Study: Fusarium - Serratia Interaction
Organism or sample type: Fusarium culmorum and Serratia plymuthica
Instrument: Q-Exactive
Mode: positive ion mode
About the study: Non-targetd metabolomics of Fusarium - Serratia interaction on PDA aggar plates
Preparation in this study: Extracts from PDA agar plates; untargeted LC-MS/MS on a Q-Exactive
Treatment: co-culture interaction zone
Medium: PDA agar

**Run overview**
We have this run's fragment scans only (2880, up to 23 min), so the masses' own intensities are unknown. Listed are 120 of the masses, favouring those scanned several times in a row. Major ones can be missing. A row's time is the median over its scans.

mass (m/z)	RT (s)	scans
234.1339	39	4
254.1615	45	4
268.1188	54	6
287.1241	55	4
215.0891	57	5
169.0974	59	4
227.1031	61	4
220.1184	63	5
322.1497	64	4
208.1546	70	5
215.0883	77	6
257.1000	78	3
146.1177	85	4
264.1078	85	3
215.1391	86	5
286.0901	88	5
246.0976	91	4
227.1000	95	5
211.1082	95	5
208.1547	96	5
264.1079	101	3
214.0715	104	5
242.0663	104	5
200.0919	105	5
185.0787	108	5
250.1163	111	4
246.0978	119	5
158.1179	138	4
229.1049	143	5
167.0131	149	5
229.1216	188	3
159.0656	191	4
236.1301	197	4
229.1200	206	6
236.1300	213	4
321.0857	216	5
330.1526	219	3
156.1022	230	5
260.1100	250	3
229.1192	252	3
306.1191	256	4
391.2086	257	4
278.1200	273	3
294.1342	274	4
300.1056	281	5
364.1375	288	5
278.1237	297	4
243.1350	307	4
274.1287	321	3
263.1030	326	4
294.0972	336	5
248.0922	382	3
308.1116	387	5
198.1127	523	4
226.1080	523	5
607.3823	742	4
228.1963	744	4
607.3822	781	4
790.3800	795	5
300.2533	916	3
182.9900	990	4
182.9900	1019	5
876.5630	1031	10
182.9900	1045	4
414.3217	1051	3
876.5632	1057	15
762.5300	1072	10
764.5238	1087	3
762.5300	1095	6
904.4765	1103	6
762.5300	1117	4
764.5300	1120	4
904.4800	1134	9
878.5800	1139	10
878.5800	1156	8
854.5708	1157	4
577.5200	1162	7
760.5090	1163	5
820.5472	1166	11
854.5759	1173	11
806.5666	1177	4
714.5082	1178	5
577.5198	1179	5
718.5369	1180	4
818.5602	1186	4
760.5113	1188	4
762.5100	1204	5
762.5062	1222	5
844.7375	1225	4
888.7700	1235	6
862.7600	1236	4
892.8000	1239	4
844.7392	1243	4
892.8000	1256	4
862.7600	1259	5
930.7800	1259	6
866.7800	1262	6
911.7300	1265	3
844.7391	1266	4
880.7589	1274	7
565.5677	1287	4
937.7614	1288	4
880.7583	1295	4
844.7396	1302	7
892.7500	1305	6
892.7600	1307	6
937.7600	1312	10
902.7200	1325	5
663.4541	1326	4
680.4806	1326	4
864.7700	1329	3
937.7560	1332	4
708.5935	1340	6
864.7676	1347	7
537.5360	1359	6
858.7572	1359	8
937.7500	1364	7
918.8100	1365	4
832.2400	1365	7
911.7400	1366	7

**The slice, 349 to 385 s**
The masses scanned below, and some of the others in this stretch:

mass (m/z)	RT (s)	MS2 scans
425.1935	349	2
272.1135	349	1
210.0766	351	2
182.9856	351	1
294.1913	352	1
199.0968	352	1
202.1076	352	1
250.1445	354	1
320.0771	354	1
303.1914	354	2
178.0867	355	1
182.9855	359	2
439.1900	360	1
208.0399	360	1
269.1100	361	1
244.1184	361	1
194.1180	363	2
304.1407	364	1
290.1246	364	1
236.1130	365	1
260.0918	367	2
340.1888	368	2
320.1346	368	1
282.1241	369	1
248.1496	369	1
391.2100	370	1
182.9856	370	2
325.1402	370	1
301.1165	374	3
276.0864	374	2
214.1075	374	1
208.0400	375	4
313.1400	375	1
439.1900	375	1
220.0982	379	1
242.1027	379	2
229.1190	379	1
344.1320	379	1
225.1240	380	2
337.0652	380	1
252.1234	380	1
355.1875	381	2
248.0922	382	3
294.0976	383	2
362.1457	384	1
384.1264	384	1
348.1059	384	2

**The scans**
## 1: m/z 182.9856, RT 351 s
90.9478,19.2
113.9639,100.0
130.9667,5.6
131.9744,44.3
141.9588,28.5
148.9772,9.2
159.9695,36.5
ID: Likely inorganic or metal-containing ion. Confidence 0.80.

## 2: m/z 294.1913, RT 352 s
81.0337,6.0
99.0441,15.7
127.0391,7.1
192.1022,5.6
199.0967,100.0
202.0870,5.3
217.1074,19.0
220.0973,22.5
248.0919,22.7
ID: Tentative composition C13H28NO6+. A better scan would help confirm this. Confidence 0.78.
Assigned peaks: 81.0337 = C5H5O+ | 99.0441 = C5H7O2+ | 127.0391 = C6H7O3+ | 192.1022 = C11H14NO2+ | 199.0967 = C10H15O4+ | 217.1074 = C10H17O5+

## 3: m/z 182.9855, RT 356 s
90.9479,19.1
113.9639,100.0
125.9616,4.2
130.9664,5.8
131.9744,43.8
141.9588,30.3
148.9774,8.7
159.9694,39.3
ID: Likely inorganic or metal-containing ion. Confidence 0.80.

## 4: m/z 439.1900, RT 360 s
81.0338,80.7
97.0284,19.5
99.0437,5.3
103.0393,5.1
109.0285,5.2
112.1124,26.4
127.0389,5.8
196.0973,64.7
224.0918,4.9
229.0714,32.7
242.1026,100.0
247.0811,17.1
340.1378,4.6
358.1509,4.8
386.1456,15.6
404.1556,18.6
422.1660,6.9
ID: Ion C17H31N2O11+, likely [M+NH4]+ of C17H27NO11; structure open. Confidence 0.71.
Assigned peaks: 81.0338 = C5H5O+ | 97.0284 = C5H5O2+ | 99.0437 = C5H7O2+ | 103.0393 = C4H7O3+ | 109.0285 = C6H5O2+ | 112.1124 = C7H14N+ | 127.0389 = C6H7O3+ | 196.0973 = C10H14NO3+ | 224.0918 = C11H14NO4+ | 229.0714 = C10H13O6+ | 242.1026 = C11H16NO5+ loss of C6H15NO6 | 247.0811 = C10H15O7+ loss of C7H16N2O4 | 340.1378 = C16H22NO7+ | 358.1509 = C16H24NO8+ | 386.1456 = C17H24NO9+ loss of 2 H2O + NH3 | 404.1556 = C17H26NO10+ loss of H2O + NH3 | 422.1660 = C17H28NO11+ loss of NH3

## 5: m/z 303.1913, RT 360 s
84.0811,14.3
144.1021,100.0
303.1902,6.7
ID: Tentative composition C14H27N2O5+. Confidence 0.62. Likely class: Carboxylic acids and derivatives.
Assigned peaks: 84.0811 = C5H10N+ | 144.1021 = C7H14NO2+ loss of C7H13NO3 | 303.1902 = C14H27N2O5+ (precursor)
Candidates for C14H26N2O5 [M+H]+, with the chance of each: CCOC(=O)C(C)CC(NC(=O)C(O)CC(C)C)C(N)=O: 11% | none of these: 89%

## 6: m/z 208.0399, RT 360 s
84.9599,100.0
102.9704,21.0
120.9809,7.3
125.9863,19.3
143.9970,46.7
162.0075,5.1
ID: Likely calcium adduct ion: CaC7H10N3O2+. Confidence 0.80.

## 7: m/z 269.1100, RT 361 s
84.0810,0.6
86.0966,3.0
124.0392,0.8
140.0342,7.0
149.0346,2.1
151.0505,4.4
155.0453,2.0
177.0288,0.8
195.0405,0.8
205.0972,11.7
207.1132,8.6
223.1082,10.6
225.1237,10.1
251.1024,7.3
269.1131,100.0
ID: By mass alone: 86.0966 C5H12N+, 84.0810 C5H10N+. No formula scored well. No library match.

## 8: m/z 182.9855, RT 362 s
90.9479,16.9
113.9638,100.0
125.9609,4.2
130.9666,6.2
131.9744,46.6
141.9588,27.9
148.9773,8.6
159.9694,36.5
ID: Likely inorganic or metal-containing ion. Confidence 0.80.

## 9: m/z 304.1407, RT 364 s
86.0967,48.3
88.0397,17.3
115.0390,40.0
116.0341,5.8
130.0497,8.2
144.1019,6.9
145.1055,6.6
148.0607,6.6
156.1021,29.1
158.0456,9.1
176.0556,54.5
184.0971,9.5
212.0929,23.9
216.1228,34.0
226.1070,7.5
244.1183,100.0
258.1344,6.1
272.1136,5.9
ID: Tentative composition C13H22NO7+. Confidence 0.51.
Assigned peaks: 86.0967 = C5H12N+ | 88.0397 = C3H6NO2+ | 115.0390 = C5H7O3+ loss of C8H15NO4 | 116.0341 = C4H6NO3+ loss of C9H16O4 | 130.0497 = C5H8NO3+ loss of C8H14O4 | 144.1019 = C7H14NO2+ loss of C6H8O5 | 148.0607 = C5H10NO4+ loss of C8H12O3 | 156.1021 = C8H14NO2+ loss of C5H8O5 | 158.0456 = C6H8NO4+ loss of C7H14O3 | 176.0556 = C6H10NO5+ loss of C7H12O2 | 184.0971 = C9H14NO3+ loss of C4H8O4 | 212.0929 = C10H14NO4+ loss of C3H8O3 | 216.1228 = C10H18NO4+ loss of C3H4O3 | 226.1070 = C11H16NO4+ loss of C2H6O3 | 244.1183 = C11H18NO5+ loss of C2H4O2 | 258.1344 = C12H20NO5+ loss of CH2O2 | 272.1136 = C12H18NO6+ loss of CH4O

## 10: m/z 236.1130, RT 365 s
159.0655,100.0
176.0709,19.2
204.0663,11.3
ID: [M+NH4]+ of C9H14O6; a weak lead is triacetin, CC(=O)OCC(COC(C)=O)OC(C)=O or something close to it. Confidence 0.52.
Assigned peaks: 159.0655 = C7H11O4+ loss of C2H7NO2
Candidates for C9H14O6 [M+NH4]+, with the chance of each: triacetin, CC(=O)OCC(COC(C)=O)OC(C)=O: 42% | none of these: 58%

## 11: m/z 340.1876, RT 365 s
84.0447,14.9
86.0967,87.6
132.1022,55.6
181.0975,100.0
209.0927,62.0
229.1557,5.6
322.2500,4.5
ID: Ion C16H26N3O5+, likely [M+H]+ of C16H25N3O5; structure open. Confidence 0.74.
Assigned peaks: 84.0447 = C4H6NO+ | 86.0967 = C5H12N+ | 132.1022 = C6H14NO2+ | 181.0975 = C9H13N2O2+ loss of C7H13NO3 | 209.0927 = C10H13N2O3+ loss of C6H13NO2 | 229.1557 = C11H21N2O3+ loss of C5H5NO2
Candidates for C16H25N3O5 [M+H]+, with the chance of each: CC(C)CC(NC(=O)C1CCCN1C(=O)C1CCC(=O)N1)C(=O)O (in silico): 8% | CCC(C)C(NC(=O)C1CCCN1C(=O)C1CCC(=O)N1)C(=O)O (in silico): 6% | none of these: 86%

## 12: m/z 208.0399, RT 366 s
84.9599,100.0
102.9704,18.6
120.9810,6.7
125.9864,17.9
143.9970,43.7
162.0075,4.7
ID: Likely calcium adduct ion: CaC7H10N3O2+. Confidence 0.80.

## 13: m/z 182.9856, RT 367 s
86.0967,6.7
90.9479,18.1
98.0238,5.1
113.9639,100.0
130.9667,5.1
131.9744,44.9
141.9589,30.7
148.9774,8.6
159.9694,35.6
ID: Likely inorganic or metal-containing ion. Confidence 0.80.

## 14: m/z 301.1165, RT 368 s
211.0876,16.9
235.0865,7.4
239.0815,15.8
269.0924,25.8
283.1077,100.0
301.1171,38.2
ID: Tentatively 3,4,5-trihydroxy-1-(9H-pyrido[3,4-b]indol-1-yl)pentan-1-one, O=C(CC(O)C(O)CO)c1nccc2c1[nH]c1ccccc12 (C16H16N2O4, [M+H]+). Confidence 0.62. Likely class: Harmala alkaloids.
Assigned peaks: 211.0876 = C13H11N2O+ loss of C3H6O3 | 235.0865 = C15H11N2O+ | 239.0815 = C14H11N2O2+ loss of C2H6O2 | 269.0924 = C15H13N2O3+ loss of CH4O | 283.1077 = C16H15N2O3+ loss of H2O | 301.1171 = C16H17N2O4+ (precursor)
Candidates for C16H16N2O4 [M+H]+, with the chance of each: 3,4,5-trihydroxy-1-(9H-pyrido[3,4-b]indol-1-yl)pentan-1-one, O=C(CC(O)C(O)CO)c1nccc2c1[nH]c1ccccc12: 62% | 3,4,5-trihydroxy-2-(9H-pyrido[3,4-b]indol-1-yl)pentanal, O=CC(c1nccc2c1[nH]c1ccccc12)C(O)C(O)CO: 3% | none of these: 35%

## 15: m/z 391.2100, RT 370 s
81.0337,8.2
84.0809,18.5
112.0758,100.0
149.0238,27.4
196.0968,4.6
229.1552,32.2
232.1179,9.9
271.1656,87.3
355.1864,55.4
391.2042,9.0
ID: Ion C17H31N2O8+, likely [M+H]+ of C17H30N2O8; structure open. Confidence 0.90. Likely class: Carboxylic acids and derivatives.
Assigned peaks: 81.0337 = C5H5O+ | 84.0809 = C5H10N+ | 112.0758 = C6H10NO+ | 149.0238 = C8H5O3+ | 196.0968 = C10H14NO3+ loss of C7H17NO5 | 229.1552 = C11H21N2O3+ loss of C6H10O5 | 232.1179 = C10H18NO5+ loss of C7H13NO3 | 271.1656 = C13H23N2O4+ loss of C4H8O4 | 355.1864 = C17H27N2O6+ loss of 2 H2O | 391.2042 = C17H31N2O8+ (precursor)

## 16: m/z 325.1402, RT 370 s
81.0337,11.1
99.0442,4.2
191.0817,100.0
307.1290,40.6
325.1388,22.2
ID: [M+H]+ of C15H20N2O6, probably Quinoxalinedione + 2Methyl +, Cc1cc2[nH]c(=O)c(=O)n(CC(O)C(O)C(O)CO)c2cc1C. Confidence 0.83. Likely class: Diazanaphthalenes.
Assigned peaks: 81.0337 = C5H5O+ | 99.0442 = C5H7O2+ | 191.0817 = C10H11N2O2+ from *n1c(=O)c(=O)[nH]c2cc(C)c(C)cc21 | 307.1290 = C15H19N2O5+ loss of H2O | 325.1388 = C15H21N2O6+ (precursor)
Candidates for C15H20N2O6 [M+H]+, with the chance of each: Quinoxalinedione + 2Methyl +, Cc1cc2[nH]c(=O)c(=O)n(CC(O)C(O)C(O)CO)c2cc1C: 83% | none of these: 17%

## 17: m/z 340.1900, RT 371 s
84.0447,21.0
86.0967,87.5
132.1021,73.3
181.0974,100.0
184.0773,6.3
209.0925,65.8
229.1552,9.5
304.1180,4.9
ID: Ion C16H26N3O5+, likely [M+H]+ of C16H25N3O5; structure open. Confidence 0.74.
Assigned peaks: 84.0447 = C4H6NO+ | 86.0967 = C5H12N+ | 132.1021 = C6H14NO2+ | 181.0974 = C9H13N2O2+ loss of C7H13NO3 | 184.0773 = C12H10NO+ | 209.0925 = C10H13N2O3+ loss of C6H13NO2 | 229.1552 = C11H21N2O3+ loss of C5H5NO2
Candidates for C16H25N3O5 [M+H]+, with the chance of each: CC(C)CC(NC(=O)C1CCCN1C(=O)C1CCC(=O)N1)C(=O)O (in silico): 8% | CCC(C)C(NC(=O)C1CCCN1C(=O)C1CCC(=O)N1)C(=O)O (in silico): 6% | none of these: 86%

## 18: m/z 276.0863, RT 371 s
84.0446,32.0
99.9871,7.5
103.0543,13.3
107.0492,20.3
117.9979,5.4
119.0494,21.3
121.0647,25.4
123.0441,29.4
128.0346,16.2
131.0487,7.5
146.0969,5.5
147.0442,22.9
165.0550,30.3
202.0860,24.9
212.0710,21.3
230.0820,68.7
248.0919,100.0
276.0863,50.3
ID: Tentative composition C14H14NO5+. A better scan would help confirm this. Confidence 0.75.
Assigned peaks: 84.0446 = C4H6NO+ loss of C10H8O4 | 103.0543 = C8H7+ loss of C6H7NO5 | 107.0492 = C7H7O+ loss of C7H7NO4 | 119.0494 = C8H7O+ loss of C6H7NO4 | 121.0647 = C8H9O+ loss of C6H5NO4 | 123.0441 = C7H7O2+ loss of C7H7NO3 | 128.0346 = C5H6NO3+ loss of C9H8O2 | 131.0487 = C9H7O+ loss of C5H7NO4 | 146.0969 = C10H12N+ loss of C4H2O5 | 147.0442 = C9H7O2+ loss of C5H7NO3 | 165.0550 = C9H9O3+ loss of C5H5NO2 | 202.0860 = C12H12NO2+ loss of C2H2O3 | 212.0710 = C13H10NO2+ loss of CH2O2 + H2O | 230.0820 = C13H12NO3+ loss of CH2O2 | 248.0919 = C13H14NO4+ loss of CO | 276.0863 = C14H14NO5+ (precursor)

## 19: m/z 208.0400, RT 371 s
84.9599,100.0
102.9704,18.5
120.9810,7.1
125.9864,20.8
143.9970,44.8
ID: Likely calcium adduct ion: CaC7H10N3O2+. Confidence 0.80.

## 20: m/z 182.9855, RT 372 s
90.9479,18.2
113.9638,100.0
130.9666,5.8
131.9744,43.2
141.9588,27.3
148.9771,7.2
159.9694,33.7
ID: Likely inorganic or metal-containing ion. Confidence 0.80.

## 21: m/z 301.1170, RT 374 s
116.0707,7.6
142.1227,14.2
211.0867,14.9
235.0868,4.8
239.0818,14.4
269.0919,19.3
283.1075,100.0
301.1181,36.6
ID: Tentatively 3,4,5-trihydroxy-1-(9H-pyrido[3,4-b]indol-1-yl)pentan-1-one, O=C(CC(O)C(O)CO)c1nccc2c1[nH]c1ccccc12 (C16H16N2O4, [M+H]+). Confidence 0.61. Likely class: Harmala alkaloids.
Assigned peaks: 116.0707 = C5H10NO2+ loss of C11H7NO2 | 211.0867 = C13H11N2O+ loss of C3H6O3 | 235.0868 = C15H11N2O+ | 239.0818 = C14H11N2O2+ loss of C2H6O2 | 269.0919 = C15H13N2O3+ loss of CH4O | 283.1075 = C16H15N2O3+ loss of H2O | 301.1181 = C16H17N2O4+ (precursor)
Candidates for C16H16N2O4 [M+H]+, with the chance of each: 3,4,5-trihydroxy-1-(9H-pyrido[3,4-b]indol-1-yl)pentan-1-one, O=C(CC(O)C(O)CO)c1nccc2c1[nH]c1ccccc12: 61% | 3,4,5-trihydroxy-2-(9H-pyrido[3,4-b]indol-1-yl)pentanal, O=CC(c1nccc2c1[nH]c1ccccc12)C(O)C(O)CO: 3% | none of these: 36%

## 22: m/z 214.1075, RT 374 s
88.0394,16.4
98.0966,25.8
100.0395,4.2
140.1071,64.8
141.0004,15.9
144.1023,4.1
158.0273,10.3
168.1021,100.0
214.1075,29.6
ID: Ion C10H16NO4+, likely [M+H]+ of C10H15NO4; structure open. Confidence 0.86.
Assigned peaks: 88.0394 = C3H6NO2+ loss of C7H10O2 | 98.0966 = C6H12N+ loss of C4H4O4 | 100.0395 = C4H6NO2+ loss of C6H10O2 | 140.1071 = C8H14NO+ loss of C2H2O3 | 144.1023 = C7H14NO2+ loss of C3H2O2 | 168.1021 = C9H14NO2+ loss of CH2O2 | 214.1075 = C10H16NO4+ (precursor)
Candidates for C10H15NO4 [M+H]+, with the chance of each: 2-(2,4-dioxopyrrolidin-1-yl)-4-methylpentanoic acid, CC(C)CC(C(=O)O)N1CC(=O)CC1=O: 34% | 2-(2,5-dihydroxypyrrol-1-yl)-4-methylpentanoic acid, CC(C)CC(C(=O)O)n1c(O)ccc1O: 6% | none of these: 60%

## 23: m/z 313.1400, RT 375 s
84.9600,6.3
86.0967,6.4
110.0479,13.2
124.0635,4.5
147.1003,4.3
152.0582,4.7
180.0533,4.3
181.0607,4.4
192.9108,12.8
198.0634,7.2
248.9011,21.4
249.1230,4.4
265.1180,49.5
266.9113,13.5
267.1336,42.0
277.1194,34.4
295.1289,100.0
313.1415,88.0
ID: Ion C14H21N2O6+, likely [M+H]+ of C14H20N2O6; structure open. Confidence 0.74.
Assigned peaks: 86.0967 = C5H12N+ | 110.0479 = C5H6N2O+• | 181.0607 = C8H9N2O3+ loss of C6H12O3 | 249.1230 = C13H17N2O3+ loss of CH2O2 + H2O | 265.1180 = C13H17N2O4+ loss of CH4O2 | 267.1336 = C13H19N2O4+ loss of CH2O2 | 277.1194 = C14H17N2O4+ loss of 2 H2O | 295.1289 = C14H19N2O5+ loss of H2O | 313.1415 = C14H21N2O6+ (precursor)

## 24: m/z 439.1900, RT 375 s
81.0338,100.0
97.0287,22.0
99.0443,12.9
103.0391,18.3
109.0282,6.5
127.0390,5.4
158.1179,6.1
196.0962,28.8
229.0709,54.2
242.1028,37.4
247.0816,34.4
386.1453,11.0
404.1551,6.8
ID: Ion C17H31N2O11+, likely [M+NH4]+ of C17H27NO11; structure open. Confidence 0.71.
Assigned peaks: 81.0338 = C5H5O+ | 97.0287 = C5H5O2+ | 99.0443 = C5H7O2+ | 103.0391 = C4H7O3+ | 109.0282 = C6H5O2+ | 127.0390 = C6H7O3+ | 158.1179 = C8H16NO2+ | 196.0962 = C10H14NO3+ | 229.0709 = C10H13O6+ | 242.1028 = C11H16NO5+ loss of C6H15NO6 | 247.0816 = C10H15O7+ loss of C7H16N2O4 | 386.1453 = C17H24NO9+ loss of 2 H2O + NH3 | 404.1551 = C17H26NO10+ loss of H2O + NH3

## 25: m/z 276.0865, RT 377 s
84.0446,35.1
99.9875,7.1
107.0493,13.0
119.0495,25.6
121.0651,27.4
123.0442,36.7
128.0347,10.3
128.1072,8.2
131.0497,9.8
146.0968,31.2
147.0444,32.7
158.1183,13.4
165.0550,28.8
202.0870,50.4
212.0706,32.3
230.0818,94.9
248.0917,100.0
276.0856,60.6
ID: Tentative composition C14H14NO5+. A better scan would help confirm this. Confidence 0.88.
Assigned peaks: 84.0446 = C4H6NO+ loss of C10H8O4 | 107.0493 = C7H7O+ loss of C7H7NO4 | 119.0495 = C8H7O+ loss of C6H7NO4 | 121.0651 = C8H9O+ loss of C6H5NO4 | 123.0442 = C7H7O2+ loss of C7H7NO3 | 128.0347 = C5H6NO3+ loss of C9H8O2 | 131.0497 = C9H7O+ loss of C5H7NO4 | 146.0968 = C10H12N+ loss of C4H2O5 | 147.0444 = C9H7O2+ loss of C5H7NO3 | 165.0550 = C9H9O3+ loss of C5H5NO2 | 202.0870 = C12H12NO2+ loss of C2H2O3 | 212.0706 = C13H10NO2+ loss of CH2O2 + H2O | 230.0818 = C13H12NO3+ loss of CH2O2 | 248.0917 = C13H14NO4+ loss of CO | 276.0856 = C14H14NO5+ (precursor)
Candidates, with the chance of each: O=C(O)Cc1ccc(N2C(=O)C3CCC(O3)C2=O)cc1 as [M+H]+: 7% | O=C(O)C1CC(=O)N(C(Cc2ccc(O)cc2)C(=O)O)C1 as [M+H-H2O]+: 3% | none of these: 90%

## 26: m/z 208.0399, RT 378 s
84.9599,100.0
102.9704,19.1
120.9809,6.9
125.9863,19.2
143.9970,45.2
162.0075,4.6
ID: Likely calcium adduct ion: CaC7H10N3O2+. Confidence 0.80.

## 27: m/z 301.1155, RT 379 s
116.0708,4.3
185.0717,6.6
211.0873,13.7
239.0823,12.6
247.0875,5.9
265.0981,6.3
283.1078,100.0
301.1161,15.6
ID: Tentatively 3,4,5-trihydroxy-1-(9H-pyrido[3,4-b]indol-1-yl)pentan-1-one, O=C(CC(O)C(O)CO)c1nccc2c1[nH]c1ccccc12 (C16H16N2O4, [M+H]+). Confidence 0.64. Likely class: Harmala alkaloids.
Assigned peaks: 116.0708 = C5H10NO2+ loss of C11H7NO2 | 185.0717 = C11H9N2O+ loss of C5H8O3 | 211.0873 = C13H11N2O+ loss of C3H6O3 | 239.0823 = C14H11N2O2+ loss of C2H6O2 | 247.0875 = C16H11N2O+ loss of 3 H2O | 265.0981 = C16H13N2O2+ loss of 2 H2O | 283.1078 = C16H15N2O3+ loss of H2O | 301.1161 = C16H17N2O4+ (precursor)
Candidates for C16H16N2O4 [M+H]+, with the chance of each: 3,4,5-trihydroxy-1-(9H-pyrido[3,4-b]indol-1-yl)pentan-1-one, O=C(CC(O)C(O)CO)c1nccc2c1[nH]c1ccccc12: 64% | 3,4,5-trihydroxy-2-(9H-pyrido[3,4-b]indol-1-yl)pentanal, O=CC(c1nccc2c1[nH]c1ccccc12)C(O)C(O)CO: 3% | none of these: 33%

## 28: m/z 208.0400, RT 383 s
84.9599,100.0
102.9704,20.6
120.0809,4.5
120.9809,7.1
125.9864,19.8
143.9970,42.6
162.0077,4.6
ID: Likely calcium adduct ion: CaC7H10N3O2+. Confidence 0.80.

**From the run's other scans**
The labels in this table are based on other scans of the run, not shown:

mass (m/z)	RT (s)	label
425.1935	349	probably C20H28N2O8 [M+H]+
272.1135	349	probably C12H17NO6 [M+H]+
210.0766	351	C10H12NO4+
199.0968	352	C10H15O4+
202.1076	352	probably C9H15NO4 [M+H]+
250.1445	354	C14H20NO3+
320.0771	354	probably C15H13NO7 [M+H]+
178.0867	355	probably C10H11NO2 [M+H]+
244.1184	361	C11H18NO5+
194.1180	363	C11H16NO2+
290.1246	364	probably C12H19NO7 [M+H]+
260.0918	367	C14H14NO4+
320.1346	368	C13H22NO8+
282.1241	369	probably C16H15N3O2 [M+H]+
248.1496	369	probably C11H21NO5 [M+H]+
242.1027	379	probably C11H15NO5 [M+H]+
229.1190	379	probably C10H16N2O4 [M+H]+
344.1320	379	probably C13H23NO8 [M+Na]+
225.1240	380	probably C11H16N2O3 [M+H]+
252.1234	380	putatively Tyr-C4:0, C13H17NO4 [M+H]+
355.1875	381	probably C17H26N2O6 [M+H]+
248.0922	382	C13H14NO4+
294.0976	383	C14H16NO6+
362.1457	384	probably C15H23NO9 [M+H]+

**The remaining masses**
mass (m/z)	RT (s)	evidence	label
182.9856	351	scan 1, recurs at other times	probably an inorganic or metal-containing ion (perhaps background, or a peak's tail)
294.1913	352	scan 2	tentatively C13H28NO6+
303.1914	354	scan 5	tentatively C14H27N2O5+
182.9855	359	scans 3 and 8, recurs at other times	probably an inorganic or metal-containing ion (perhaps background, or a peak's tail)
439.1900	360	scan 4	probably C17H27NO11 [M+NH4]+
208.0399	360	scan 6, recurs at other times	probably a calcium adduct ion (perhaps background, or a peak's tail)
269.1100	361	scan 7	unlabelled
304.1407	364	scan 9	tentatively C13H22NO7+
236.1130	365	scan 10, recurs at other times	tentatively triacetin or an isomer, C9H14O6 [M+NH4]+ (perhaps background, or a peak's tail)
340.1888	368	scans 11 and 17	probably C16H25N3O5 [M+H]+
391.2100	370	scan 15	probably C17H30N2O8 [M+H]+
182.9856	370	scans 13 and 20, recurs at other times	probably an inorganic or metal-containing ion (perhaps background, or a peak's tail)
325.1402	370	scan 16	likely Quinoxalinedione + 2Methyl +, C15H20N2O6 [M+H]+
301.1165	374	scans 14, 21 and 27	tentatively 3,4,5-trihydroxy-1-(9H-pyrido[3,4-b]indol-1-yl)pentan-1-one, C16H16N2O4 [M+H]+
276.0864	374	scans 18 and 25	tentatively C14H14NO5+
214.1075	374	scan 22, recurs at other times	probably C10H15NO4 [M+H]+ (perhaps background, or a peak's tail)
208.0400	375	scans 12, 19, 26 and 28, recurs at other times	probably a calcium adduct ion (perhaps background, or a peak's tail)
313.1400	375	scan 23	probably C14H20N2O6 [M+H]+
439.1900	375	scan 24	probably C17H27NO11 [M+NH4]+
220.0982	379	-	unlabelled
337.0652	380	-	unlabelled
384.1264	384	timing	probably [M+Na]+ of the molecule that gives 362.1457 (C15H23NO9)
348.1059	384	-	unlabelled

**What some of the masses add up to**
- At 384 s, 2 masses probably come from one molecule, C15H23NO9: 362.1457 [M+H]+ and 384.1264 [M+Na]+.